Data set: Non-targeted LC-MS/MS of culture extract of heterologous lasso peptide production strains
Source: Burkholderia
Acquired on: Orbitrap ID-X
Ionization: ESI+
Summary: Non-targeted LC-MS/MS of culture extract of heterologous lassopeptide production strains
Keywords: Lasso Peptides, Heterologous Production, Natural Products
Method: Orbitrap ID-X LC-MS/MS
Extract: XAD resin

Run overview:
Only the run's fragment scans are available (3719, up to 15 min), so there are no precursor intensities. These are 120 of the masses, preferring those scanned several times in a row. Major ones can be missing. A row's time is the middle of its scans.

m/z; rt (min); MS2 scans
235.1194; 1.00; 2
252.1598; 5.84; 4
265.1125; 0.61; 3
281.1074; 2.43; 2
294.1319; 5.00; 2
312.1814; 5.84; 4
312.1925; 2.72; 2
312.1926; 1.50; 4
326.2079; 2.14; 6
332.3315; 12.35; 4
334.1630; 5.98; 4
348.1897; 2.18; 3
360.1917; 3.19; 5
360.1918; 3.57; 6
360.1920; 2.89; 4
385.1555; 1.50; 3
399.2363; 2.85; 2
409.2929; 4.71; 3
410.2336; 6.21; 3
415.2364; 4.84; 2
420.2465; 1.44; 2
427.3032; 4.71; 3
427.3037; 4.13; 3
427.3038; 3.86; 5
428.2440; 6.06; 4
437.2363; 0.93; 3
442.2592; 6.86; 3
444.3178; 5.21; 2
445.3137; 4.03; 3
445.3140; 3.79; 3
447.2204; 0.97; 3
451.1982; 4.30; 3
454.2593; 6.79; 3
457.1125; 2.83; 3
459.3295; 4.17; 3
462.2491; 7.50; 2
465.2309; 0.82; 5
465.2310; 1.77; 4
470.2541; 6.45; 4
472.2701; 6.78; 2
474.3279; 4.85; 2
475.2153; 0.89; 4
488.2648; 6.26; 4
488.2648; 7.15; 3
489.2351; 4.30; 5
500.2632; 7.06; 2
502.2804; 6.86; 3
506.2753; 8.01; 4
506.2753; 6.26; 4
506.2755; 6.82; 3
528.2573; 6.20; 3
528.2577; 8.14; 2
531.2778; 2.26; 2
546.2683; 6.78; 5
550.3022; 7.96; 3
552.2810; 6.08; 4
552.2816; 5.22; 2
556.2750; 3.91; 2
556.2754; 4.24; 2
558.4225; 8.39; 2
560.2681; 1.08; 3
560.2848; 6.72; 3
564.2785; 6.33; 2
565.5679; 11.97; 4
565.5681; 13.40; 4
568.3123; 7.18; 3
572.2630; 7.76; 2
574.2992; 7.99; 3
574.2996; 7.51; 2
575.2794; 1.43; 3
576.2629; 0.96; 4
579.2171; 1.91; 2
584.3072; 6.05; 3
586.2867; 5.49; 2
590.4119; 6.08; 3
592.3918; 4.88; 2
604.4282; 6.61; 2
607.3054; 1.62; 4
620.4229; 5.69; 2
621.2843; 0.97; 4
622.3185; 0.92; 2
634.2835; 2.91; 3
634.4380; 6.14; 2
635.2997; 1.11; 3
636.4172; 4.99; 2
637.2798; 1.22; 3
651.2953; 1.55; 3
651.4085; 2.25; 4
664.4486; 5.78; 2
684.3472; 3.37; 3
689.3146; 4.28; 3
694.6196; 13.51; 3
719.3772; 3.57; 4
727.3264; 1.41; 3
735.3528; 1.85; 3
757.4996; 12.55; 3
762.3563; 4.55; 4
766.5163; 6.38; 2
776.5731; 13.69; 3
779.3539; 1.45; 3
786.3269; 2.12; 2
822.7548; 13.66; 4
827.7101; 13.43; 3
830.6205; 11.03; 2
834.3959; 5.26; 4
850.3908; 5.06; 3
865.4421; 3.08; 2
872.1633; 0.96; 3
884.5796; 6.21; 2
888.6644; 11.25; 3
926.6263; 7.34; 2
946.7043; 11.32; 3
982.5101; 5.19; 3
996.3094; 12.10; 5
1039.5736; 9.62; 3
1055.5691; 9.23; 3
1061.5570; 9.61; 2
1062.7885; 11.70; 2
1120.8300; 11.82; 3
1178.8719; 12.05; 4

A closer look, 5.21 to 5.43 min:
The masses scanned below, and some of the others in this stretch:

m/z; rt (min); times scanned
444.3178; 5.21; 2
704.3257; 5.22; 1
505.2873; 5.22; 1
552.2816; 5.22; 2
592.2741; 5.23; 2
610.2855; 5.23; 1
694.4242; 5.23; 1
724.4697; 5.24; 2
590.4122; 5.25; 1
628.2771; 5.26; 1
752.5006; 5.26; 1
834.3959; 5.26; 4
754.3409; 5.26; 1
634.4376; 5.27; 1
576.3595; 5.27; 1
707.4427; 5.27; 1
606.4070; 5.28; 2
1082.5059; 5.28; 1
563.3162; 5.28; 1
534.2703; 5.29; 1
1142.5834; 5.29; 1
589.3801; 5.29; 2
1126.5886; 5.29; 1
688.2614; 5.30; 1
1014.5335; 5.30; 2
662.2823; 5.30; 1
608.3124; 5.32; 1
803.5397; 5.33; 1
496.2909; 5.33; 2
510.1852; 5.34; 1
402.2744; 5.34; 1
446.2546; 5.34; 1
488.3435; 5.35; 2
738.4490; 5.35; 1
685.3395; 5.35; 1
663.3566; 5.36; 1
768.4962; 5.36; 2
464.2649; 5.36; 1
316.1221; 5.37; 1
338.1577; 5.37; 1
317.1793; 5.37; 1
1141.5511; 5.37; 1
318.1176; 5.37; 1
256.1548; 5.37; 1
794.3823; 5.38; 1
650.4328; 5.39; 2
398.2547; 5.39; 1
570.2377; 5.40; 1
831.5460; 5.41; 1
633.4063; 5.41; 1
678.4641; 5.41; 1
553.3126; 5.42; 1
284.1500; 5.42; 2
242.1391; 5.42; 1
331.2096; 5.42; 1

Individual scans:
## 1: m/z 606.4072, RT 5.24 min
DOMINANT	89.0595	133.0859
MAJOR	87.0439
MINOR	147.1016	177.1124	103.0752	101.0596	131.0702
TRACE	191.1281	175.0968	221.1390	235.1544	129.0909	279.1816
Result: Ion C27H60NO13+, likely [M+NH4]+ of C27H56O13; structure open. (p = 0.99). Likely class: Organooxygen compounds.
Peaks: 177.1124: C8H17O4+ | 147.1016: C7H15O3+ | 131.0702: C6H11O3+ | 103.0752: C5H11O2+ | 101.0596: C5H9O2+ | 89.0595: C4H9O2+ | 87.0439: C4H7O2+

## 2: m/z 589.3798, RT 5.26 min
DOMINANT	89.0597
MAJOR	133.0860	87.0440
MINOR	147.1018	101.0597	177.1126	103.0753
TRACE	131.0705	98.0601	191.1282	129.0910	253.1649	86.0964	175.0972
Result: Elutes with scan 1, and the two masses fit one molecule, C27H56O13, as [M+NH4]+ there and [M+H]+ here. The ion is then C27H57O13+.
Peaks: 177.1126: C8H17O4+ | 147.1018: C7H15O3+ | 103.0753: C5H11O2+ | 101.0597: C5H9O2+ | 89.0597: C4H9O2+ | 87.0440: C4H7O2+

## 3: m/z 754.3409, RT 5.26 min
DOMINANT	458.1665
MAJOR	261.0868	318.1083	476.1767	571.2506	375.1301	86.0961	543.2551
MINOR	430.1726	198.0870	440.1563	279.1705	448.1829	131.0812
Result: Tentative formulas, best first: C35H52N3O15+, score 0.53. Top candidate: [M+H]+ of C35H51N3O15. If C35H52N3O15+: assigned product ions: 571.2506 C26H39N2O12+, 543.2551 C25H39N2O11+, 476.1767 C20H30NO12+, 458.1665 C20H28NO11+, 448.1829 C19H30NO11+, 440.1563 C20H26NO10+, 430.1726 C19H28NO10+, 375.1301 C16H23O10+, 318.1083 C15H16N3O5+, 279.1705 C15H23N2O3+, 261.0868 C13H13N2O4+, 198.0870 C8H12N3O3+, 131.0812 C5H11N2O2+, 86.0961 C5H12N+.

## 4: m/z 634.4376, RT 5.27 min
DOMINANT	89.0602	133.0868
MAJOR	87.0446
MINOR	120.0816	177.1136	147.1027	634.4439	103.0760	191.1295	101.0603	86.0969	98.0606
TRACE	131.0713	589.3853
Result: Ion C29H64NO13+, likely [M+NH4]+ of C29H60O13; structure open. (p = 0.92).
Peaks: 634.4439: C29H64NO13+ (precursor) | 103.0760: C5H11O2+ | 101.0603: C5H9O2+ | 89.0602: C4H9O2+ | 87.0446: C4H7O2+

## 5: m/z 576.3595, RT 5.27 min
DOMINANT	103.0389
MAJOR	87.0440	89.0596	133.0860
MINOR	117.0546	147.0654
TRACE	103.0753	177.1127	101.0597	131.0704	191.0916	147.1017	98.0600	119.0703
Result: Ion C25H54NO13+, likely [M+NH4]+ of C25H50O13; structure open. (p = 0.99).
Peaks: 147.0654: C6H11O4+ | 117.0546: C5H9O3+ | 103.0389: C4H7O3+ | 89.0596: C4H9O2+ | 87.0440: C4H7O2+

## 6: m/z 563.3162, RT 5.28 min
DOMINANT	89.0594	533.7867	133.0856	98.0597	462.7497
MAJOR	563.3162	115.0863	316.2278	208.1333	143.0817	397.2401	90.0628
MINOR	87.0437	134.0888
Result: Low-mass fragments fit 143.0817 C6H11N2O2+, 115.0863 C5H11N2O+, 89.0594 C4H9O2+, 87.0437 C4H7O2+. Often a marker: 89.0594 (polyethylene glycol unit); isomers are possible.

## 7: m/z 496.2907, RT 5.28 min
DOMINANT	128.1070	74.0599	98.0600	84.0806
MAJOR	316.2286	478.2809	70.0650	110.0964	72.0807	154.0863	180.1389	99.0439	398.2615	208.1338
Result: Ion formula C26H42NO8+; adduct and structure open. (p = 0.99).
Peaks: 478.2809: C26H40NO7+ (loss of H2O) | 316.2286: C20H30NO2+ (loss of C6H12O6) | 208.1338: C12H18NO2+ | 180.1389: C11H18NO+ | 154.0863: C8H12NO2+ | 128.1070: C7H14NO+ | 110.0964: C7H12N+ | 99.0439: C5H7O2+ | 98.0600: C5H8NO+ | 84.0806: C5H10N+ | 74.0599: C3H8NO+ | 72.0807: C4H10N+ | 70.0650: C4H8N+

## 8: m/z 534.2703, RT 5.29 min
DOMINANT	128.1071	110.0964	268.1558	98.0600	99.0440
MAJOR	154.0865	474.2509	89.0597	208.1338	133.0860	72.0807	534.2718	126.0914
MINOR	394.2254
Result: Ion C28H40NO9+, likely [M+H]+ of C28H39NO9; structure open. (p = 0.77).
Peaks: 534.2718: C28H40NO9+ (precursor) | 474.2509: C26H36NO7+ (loss of C2H4O2) | 208.1338: C12H18NO2+ | 154.0865: C8H12NO2+ | 128.1071: C7H14NO+ | 126.0914: C7H12NO+ | 110.0964: C7H12N+ | 99.0440: C5H7O2+ | 98.0600: C5H8NO+ | 89.0597: C4H9O2+ | 72.0807: C4H10N+

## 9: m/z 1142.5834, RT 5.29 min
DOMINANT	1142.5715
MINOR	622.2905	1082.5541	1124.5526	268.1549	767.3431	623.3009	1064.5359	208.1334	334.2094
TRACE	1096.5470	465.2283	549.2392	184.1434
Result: Mass differences fit C6H6 to 1064.5359.

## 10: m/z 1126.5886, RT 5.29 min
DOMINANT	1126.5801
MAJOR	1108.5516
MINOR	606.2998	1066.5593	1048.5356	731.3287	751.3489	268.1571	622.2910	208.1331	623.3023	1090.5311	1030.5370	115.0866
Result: Ion C58H80N9O14+, likely [2M+NH4]+ of C29H38N4O7; structure open. Another ion of the same compound would help confirm this. (p = 0.72).
Peaks: 1126.5801: C58H80N9O14+ (precursor) | 1108.5516: C58H76N8O14+• | 1066.5593: C56H76N9O12+ (loss of C2H4O2) | 1048.5356: C52H74N9O14+ (loss of C6H6) | 268.1571: C17H20N2O+• | 208.1331: C12H18NO2+ | 115.0866: C5H11N2O+

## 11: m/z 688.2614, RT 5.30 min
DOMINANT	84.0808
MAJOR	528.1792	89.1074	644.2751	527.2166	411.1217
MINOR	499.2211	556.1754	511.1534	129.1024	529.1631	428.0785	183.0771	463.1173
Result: Low-mass fragments fit 129.1024 C6H13N2O+, 89.1074 C4H13N2+, 84.0808 C5H10N+. Often a marker: 84.0808 (lysine or pipecolate immonium); isomers are possible.

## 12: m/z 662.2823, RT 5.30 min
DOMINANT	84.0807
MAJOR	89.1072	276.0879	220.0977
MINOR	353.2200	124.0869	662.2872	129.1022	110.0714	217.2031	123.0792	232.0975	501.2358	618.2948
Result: Low-mass fragments fit 129.1022 C6H13N2O+, 124.0869 C6H10N3+, 110.0714 C5H8N3+, 89.1072 C4H13N2+, 84.0807 C5H10N+. Often a marker: 84.0807 (lysine or pipecolate immonium); isomers are possible.

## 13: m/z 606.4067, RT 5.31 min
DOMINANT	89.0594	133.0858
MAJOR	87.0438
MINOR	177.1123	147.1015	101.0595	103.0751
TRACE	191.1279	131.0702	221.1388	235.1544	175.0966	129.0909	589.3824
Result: Ion C27H60NO13+, likely [M+NH4]+ of C27H56O13; structure open. (p = 0.99). Likely class: Organooxygen compounds.
Peaks: 177.1123: C8H17O4+ | 147.1015: C7H15O3+ | 103.0751: C5H11O2+ | 101.0595: C5H9O2+ | 89.0594: C4H9O2+ | 87.0438: C4H7O2+

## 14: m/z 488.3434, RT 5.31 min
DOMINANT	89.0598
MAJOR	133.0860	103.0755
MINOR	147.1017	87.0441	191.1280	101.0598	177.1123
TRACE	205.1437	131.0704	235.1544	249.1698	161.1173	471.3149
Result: Ion C22H50NO10+, likely [M+NH4]+ of C22H46O10; structure open. (p = 0.96).
Peaks: 191.1280: C9H19O4+ | 177.1123: C8H17O4+ | 147.1017: C7H15O3+ | 103.0755: C5H11O2+ | 101.0598: C5H9O2+ | 89.0598: C4H9O2+ | 87.0441: C4H7O2+
Possible structures for C22H46O10 [M+NH4]+ (probability): CCCOCCOCCOCCOCCOCCOCCOCCOCCOCCOC, p=28% | COCCOCCOCCOCCOCCOCCOCCOCCOCCOC(C)C, p=11% | other, p=61%

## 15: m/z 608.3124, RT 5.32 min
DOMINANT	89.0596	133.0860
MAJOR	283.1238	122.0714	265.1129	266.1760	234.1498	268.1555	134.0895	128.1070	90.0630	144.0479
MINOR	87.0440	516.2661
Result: Low-mass fragments fit 128.1070 C7H14NO+, 122.0714 C6H8N3+, 89.0596 C4H9O2+, 87.0440 C4H7O2+. Often a marker: 89.0596 (polyethylene glycol unit); isomers are possible.

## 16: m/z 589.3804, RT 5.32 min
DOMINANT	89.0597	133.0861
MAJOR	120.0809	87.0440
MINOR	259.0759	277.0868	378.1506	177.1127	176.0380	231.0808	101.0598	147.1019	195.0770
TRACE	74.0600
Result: Comes out with scan 1, and together they fit one molecule, C27H56O13, as [M+NH4]+ there and [M+H]+ here. Without that clue: Tentative formulas, best first: C28H53N4O9+, score 0.09. Low-mass fragments fit 120.0809 C8H10N+, 89.0597 C4H9O2+, 87.0440 C4H7O2+. Often a marker: 120.0809 (phenylalanine immonium), 89.0597 (polyethylene glycol unit); isomers are possible.

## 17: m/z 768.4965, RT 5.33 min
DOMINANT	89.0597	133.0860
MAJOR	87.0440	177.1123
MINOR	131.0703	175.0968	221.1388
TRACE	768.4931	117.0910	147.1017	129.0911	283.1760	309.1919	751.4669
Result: Ion C34H74NO17+, likely [M+NH4]+ of C34H70O17; structure open. (p = 0.90).
Peaks: 768.4931: C34H74NO17+ (precursor) | 221.1388: C10H21O5+ | 177.1123: C8H17O4+ | 175.0968: C8H15O4+ | 131.0703: C6H11O3+ | 89.0597: C4H9O2+ | 87.0440: C4H7O2+
Possible structures for C34H70O17 [M+NH4]+ (probability): CCC(CO)(COCCOCCOCCOCCOCCOCCOCCO)COCCOCCOCCOCCOCCOCCOCCO (in silico), p=7% | CCC(COCCOCCOCCOCCO)(COCCOCCOCCOCCOCCO)COCCOCCOCCOCCOCCO (in silico), p=4% | other, p=89%

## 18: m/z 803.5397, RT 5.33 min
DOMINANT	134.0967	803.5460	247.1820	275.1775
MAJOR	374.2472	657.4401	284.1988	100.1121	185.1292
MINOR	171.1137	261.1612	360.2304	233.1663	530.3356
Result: Low-mass fragments fit 134.0967 C9H12N+, 100.1121 C6H14N+.

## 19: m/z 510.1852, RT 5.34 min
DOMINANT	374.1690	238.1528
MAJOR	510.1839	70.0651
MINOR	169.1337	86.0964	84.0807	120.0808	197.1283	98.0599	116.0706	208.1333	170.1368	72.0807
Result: Tentative formulas, best first: C24H29N3NaO8+, score 0.08. Low-mass fragments fit 169.1337 C9H17N2O+, 120.0808 C8H10N+, 116.0706 C5H10NO2+, 98.0599 C5H8NO+, 86.0964 C5H12N+, 84.0807 C5H10N+, 72.0807 C4H10N+, 70.0651 C4H8N+. Often a marker: 70.0651 (proline immonium); isomers are possible.

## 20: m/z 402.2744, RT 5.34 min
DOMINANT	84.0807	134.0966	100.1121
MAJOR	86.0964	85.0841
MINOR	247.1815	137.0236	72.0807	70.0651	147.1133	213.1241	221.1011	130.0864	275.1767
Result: Low-mass fragments fit 147.1133 C6H15N2O2+, 134.0966 C9H12N+, 130.0864 C6H12NO2+, 100.1121 C6H14N+, 86.0964 C5H12N+, 84.0807 C5H10N+, 72.0807 C4H10N+, 70.0651 C4H8N+. Often a marker: 86.0964 (leucine or isoleucine immonium), 84.0807 (lysine or pipecolate immonium); isomers are possible.

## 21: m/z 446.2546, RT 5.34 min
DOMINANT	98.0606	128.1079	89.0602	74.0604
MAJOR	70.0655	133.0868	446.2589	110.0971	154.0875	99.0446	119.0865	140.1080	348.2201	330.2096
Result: Ion formula C25H36NO6+; adduct and structure open. (p = 0.99).
Peaks: 446.2589: C25H36NO6+ (precursor) | 140.1080: C8H14NO+ | 128.1079: C7H14NO+ | 119.0865: C9H11+ | 110.0971: C7H12N+ | 99.0446: C5H7O2+ | 98.0606: C5H8NO+ | 74.0604: C3H8NO+ | 70.0655: C4H8N+

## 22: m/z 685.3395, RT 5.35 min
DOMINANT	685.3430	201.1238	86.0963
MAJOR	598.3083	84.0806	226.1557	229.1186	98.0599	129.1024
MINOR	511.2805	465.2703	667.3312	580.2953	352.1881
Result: Best formula C39H45FN4O6 as [M+H]+; not identified further.
Peaks: 685.3430: C39H46FN4O6+ (precursor) | 667.3312: C39H44FN4O5+ (loss of H2O) | 201.1238: C9H17N2O3+ | 129.1024: C6H13N2O+ | 98.0599: C5H8NO+ | 86.0963: C5H12N+ | 84.0806: C5H10N+

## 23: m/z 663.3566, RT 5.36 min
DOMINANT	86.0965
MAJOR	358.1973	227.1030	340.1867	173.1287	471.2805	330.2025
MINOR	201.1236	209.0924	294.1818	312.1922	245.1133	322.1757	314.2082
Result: Tentative formulas, best first: C28H51N6O12+, score 0.17. Low-mass fragments fit 173.1287 C8H17N2O2+, 86.0965 C5H12N+. Often a marker: 86.0965 (leucine or isoleucine immonium); isomers are possible.

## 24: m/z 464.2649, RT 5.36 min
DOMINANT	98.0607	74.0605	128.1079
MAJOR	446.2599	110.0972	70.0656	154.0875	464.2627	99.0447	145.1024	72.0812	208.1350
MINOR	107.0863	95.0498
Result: Ion formula C25H38NO7+; adduct and structure open. (p = 0.98).
Peaks: 464.2627: C25H38NO7+ (precursor) | 128.1079: C7H14NO+ | 110.0972: C7H12N+ | 107.0863: C8H11+ | 99.0447: C5H7O2+ | 98.0607: C5H8NO+ | 95.0498: C6H7O+ | 74.0605: C3H8NO+ | 72.0812: C4H10N+ | 70.0656: C4H8N+

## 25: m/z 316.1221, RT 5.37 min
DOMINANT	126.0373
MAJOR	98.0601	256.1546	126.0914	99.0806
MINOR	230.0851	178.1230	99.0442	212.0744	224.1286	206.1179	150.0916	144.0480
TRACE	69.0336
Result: Ion C14H22NO5S+, likely [M+H]+ of C14H21NO5S; structure open. (p = 0.74).
Peaks: 256.1546: C13H22NO4+ (loss of COS) | 230.0851: C10H16NO3S+ (loss of C4H6O2) | 224.1286: C12H18NO3+ (loss of C2H4O2S) | 212.0744: C10H14NO2S+ (loss of C4H8O3) | 206.1179: C12H16NO2+ (loss of C2H6O3S) | 178.1230: C11H16NO+ (loss of C3H6O4S) | 150.0916: C9H12NO+ (loss of C5H10O4S) | 144.0480: C6H10NOS+ (loss of C8H12O4) | 126.0914: C7H12NO+ (loss of C7H10O4S) | 126.0373: C6H8NS+ (loss of C8H14O5) | 99.0806: C6H11O+ | 99.0442: C5H7O2+ | 98.0601: C5H8NO+

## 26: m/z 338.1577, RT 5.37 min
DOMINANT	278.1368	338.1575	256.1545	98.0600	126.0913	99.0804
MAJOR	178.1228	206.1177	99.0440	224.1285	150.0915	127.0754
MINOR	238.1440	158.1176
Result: Ion C15H25NNaO6+, likely [M+Na]+ of C15H25NO6; structure open. Another ion of the same compound would help confirm this. (p = 0.72).
Peaks: 338.1575: C15H25NNaO6+ (precursor) | 278.1368: C13H21NNaO4+ (loss of C2H4O2) | 256.1545: C13H22NO4+ (loss of C2H3NaO2) | 238.1440: C13H20NO3+ (loss of C2H5NaO3) | 224.1285: C12H18NO3+ (loss of C3H7NaO3) | 206.1177: C12H16NO2+ | 178.1228: C11H16NO+ (loss of C4H9NaO5) | 158.1176: C8H16NO2+ (loss of C7H9NaO4) | 150.0915: C9H12NO+ (loss of C6H13NaO5) | 127.0754: C7H11O2+ | 126.0913: C7H12NO+ | 99.0804: C6H11O+ | 99.0440: C5H7O2+ | 98.0600: C5H8NO+

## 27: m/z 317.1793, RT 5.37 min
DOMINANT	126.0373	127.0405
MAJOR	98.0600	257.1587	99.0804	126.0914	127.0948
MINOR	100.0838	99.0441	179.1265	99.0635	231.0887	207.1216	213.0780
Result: Ion formula probably C15H26NO6+. What was isolated is the M+1 isotope of that ion.

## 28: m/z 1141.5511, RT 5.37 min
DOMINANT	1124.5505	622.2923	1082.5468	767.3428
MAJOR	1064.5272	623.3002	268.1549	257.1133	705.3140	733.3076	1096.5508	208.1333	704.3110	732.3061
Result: No confident match or formula.

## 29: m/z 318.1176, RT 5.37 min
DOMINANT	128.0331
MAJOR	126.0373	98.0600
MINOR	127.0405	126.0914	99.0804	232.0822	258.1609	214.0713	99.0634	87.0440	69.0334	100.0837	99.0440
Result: Low-mass fragments fit 126.0914 C7H12NO+, 99.0804 C6H11O+, 98.0600 C5H8NO+, 87.0440 C4H7O2+.

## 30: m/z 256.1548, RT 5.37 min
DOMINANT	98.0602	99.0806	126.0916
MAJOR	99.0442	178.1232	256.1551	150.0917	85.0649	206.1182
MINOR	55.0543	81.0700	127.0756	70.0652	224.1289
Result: Ion formula C13H22NO4+; adduct and structure open. (p = 0.95).
Peaks: 256.1551: C13H22NO4+ (precursor) | 224.1289: C12H18NO3+ (loss of CH4O) | 206.1182: C12H16NO2+ | 178.1232: C11H16NO+ (loss of C2H6O3) | 150.0917: C9H12NO+ (loss of C4H10O3) | 127.0756: C7H11O2+ (loss of C6H11NO2) | 126.0916: C7H12NO+ (loss of C6H10O3) | 99.0806: C6H11O+ (loss of C7H11NO3) | 99.0442: C5H7O2+ (loss of C8H15NO2) | 98.0602: C5H8NO+ (loss of C8H14O3) | 85.0649: C5H9O+ (loss of C8H13NO3) | 81.0700: C6H9+ (loss of C7H13NO4) | 70.0652: C4H8N+ (loss of C9H14O4) | 55.0543: C4H7+

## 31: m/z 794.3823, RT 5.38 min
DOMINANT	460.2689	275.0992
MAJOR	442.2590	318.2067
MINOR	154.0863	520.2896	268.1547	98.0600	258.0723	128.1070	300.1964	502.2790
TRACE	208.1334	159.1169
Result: Low-mass fragments fit 154.0863 C8H12NO2+, 98.0600 C5H8NO+.

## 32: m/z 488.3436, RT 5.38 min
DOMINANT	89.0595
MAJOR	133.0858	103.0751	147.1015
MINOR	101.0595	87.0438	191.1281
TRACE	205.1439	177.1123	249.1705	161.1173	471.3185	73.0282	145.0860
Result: Ion C22H50NO10+, likely [M+NH4]+ of C22H46O10; structure open. (p = 0.97).
Peaks: 191.1281: C9H19O4+ | 147.1015: C7H15O3+ | 103.0751: C5H11O2+ | 101.0595: C5H9O2+ | 89.0595: C4H9O2+ | 87.0438: C4H7O2+
Possible structures for C22H46O10 [M+NH4]+ (probability): CCCOCCOCCOCCOCCOCCOCCOCCOCCOCCOC, p=28% | COCCOCCOCCOCCOCCOCCOCCOCCOCCOC(C)C, p=11% | other, p=61%

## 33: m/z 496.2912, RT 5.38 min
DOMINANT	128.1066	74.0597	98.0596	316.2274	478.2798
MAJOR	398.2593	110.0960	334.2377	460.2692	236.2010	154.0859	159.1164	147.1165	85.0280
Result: Ion formula C26H42NO8+; adduct and structure open. (p = 0.99).
Peaks: 478.2798: C26H40NO7+ (loss of H2O) | 460.2692: C26H38NO6+ (loss of 2 H2O) | 334.2377: C20H32NO3+ (loss of C6H10O5) | 316.2274: C20H30NO2+ (loss of C6H12O6) | 236.2010: C15H26NO+ | 159.1164: C12H15+ | 154.0859: C8H12NO2+ | 147.1165: C11H15+ | 128.1066: C7H14NO+ | 110.0960: C7H12N+ | 98.0596: C5H8NO+ | 85.0280: C4H5O2+ | 74.0597: C3H8NO+

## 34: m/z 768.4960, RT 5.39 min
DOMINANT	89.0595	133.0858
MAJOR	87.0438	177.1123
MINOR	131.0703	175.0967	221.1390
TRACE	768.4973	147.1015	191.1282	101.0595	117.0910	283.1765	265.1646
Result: Ion C34H74NO17+, likely [M+NH4]+ of C34H70O17; structure open. (p = 0.90).
Peaks: 768.4973: C34H74NO17+ (precursor) | 221.1390: C10H21O5+ | 177.1123: C8H17O4+ | 175.0967: C8H15O4+ | 131.0703: C6H11O3+ | 89.0595: C4H9O2+ | 87.0438: C4H7O2+
Possible structures for C34H70O17 [M+NH4]+ (probability): CCC(CO)(COCCOCCOCCOCCOCCOCCOCCO)COCCOCCOCCOCCOCCOCCOCCO (in silico), p=7% | CCC(COCCOCCOCCOCCO)(COCCOCCOCCOCCOCCO)COCCOCCOCCOCCOCCO (in silico), p=4% | other, p=89%

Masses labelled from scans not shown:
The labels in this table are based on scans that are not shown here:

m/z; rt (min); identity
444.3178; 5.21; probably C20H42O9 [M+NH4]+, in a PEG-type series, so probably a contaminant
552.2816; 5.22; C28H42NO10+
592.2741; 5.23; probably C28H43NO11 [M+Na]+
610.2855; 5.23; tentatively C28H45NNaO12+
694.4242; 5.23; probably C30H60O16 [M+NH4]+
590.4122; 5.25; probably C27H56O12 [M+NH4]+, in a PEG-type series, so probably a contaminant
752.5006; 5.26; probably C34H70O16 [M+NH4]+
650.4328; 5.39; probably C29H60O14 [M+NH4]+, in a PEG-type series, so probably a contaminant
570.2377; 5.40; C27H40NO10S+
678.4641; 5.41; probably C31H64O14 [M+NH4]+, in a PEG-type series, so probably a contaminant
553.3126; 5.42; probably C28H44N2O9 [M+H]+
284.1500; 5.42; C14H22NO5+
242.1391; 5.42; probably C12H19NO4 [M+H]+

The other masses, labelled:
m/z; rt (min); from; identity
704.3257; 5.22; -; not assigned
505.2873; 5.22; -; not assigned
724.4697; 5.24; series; probably an ethoxylated polymer, in a series with steps of C2H4O
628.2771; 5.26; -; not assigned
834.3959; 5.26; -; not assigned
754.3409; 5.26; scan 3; not assigned
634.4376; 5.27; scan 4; probably C29H60O13 [M+NH4]+, in a PEG-type series, so probably a contaminant
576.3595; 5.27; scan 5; probably C25H50O13 [M+NH4]+
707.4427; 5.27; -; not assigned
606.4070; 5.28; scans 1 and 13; probably C27H56O13 [M+NH4]+, in a PEG-type series, so probably a contaminant
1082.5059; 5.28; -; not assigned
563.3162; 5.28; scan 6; not assigned
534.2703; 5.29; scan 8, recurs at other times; probably C28H39NO9 [M+H]+ (perhaps background, or a peak's tail)
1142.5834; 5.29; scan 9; not assigned
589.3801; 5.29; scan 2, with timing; probably [M+H]+ of the molecule that gives 606.4070 (C27H56O13), in a PEG-type series, so probably a contaminant
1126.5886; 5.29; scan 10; probably C29H38N4O7 [2M+NH4]+
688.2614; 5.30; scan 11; not assigned
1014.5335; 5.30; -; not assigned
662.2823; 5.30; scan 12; not assigned
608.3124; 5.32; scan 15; not assigned
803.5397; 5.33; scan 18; not assigned
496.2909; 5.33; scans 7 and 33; C26H42NO8+
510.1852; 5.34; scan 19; not assigned
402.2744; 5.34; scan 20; not assigned
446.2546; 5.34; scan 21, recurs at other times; C25H36NO6+ (perhaps background, or a peak's tail)
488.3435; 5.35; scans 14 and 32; probably C22H46O10 [M+NH4]+, in a PEG-type series, so probably a contaminant
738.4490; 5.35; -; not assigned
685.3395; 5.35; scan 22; probably C39H45FN4O6 [M+H]+
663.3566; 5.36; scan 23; not assigned
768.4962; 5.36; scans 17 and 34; probably C34H70O17 [M+NH4]+, in a PEG-type series, so probably a contaminant
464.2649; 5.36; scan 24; C25H38NO7+
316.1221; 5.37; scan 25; probably C14H21NO5S [M+H]+
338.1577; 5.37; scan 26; probably C15H25NO6 [M+Na]+
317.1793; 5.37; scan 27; perhaps an isotope peak of C15H26NO6+
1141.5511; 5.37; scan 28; not assigned
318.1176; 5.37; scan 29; not assigned
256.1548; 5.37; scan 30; C13H22NO4+
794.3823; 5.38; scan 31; not assigned
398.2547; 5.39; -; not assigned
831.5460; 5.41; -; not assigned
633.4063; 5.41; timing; probably [M+H]+ of the molecule that gives 650.4328 (C29H60O14), in a PEG-type series, so probably a contaminant
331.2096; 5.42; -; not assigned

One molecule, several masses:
- At 5.28 min, 2 masses probably come from one molecule, C27H56O13, in a PEG-type series, so probably a contaminant: 606.4070 [M+NH4]+ and 589.3801 [M+H]+.
- At 5.39 min, 2 masses probably come from one molecule, C29H60O14, in a PEG-type series, so probably a contaminant: 650.4328 [M+NH4]+ and 633.4063 [M+H]+.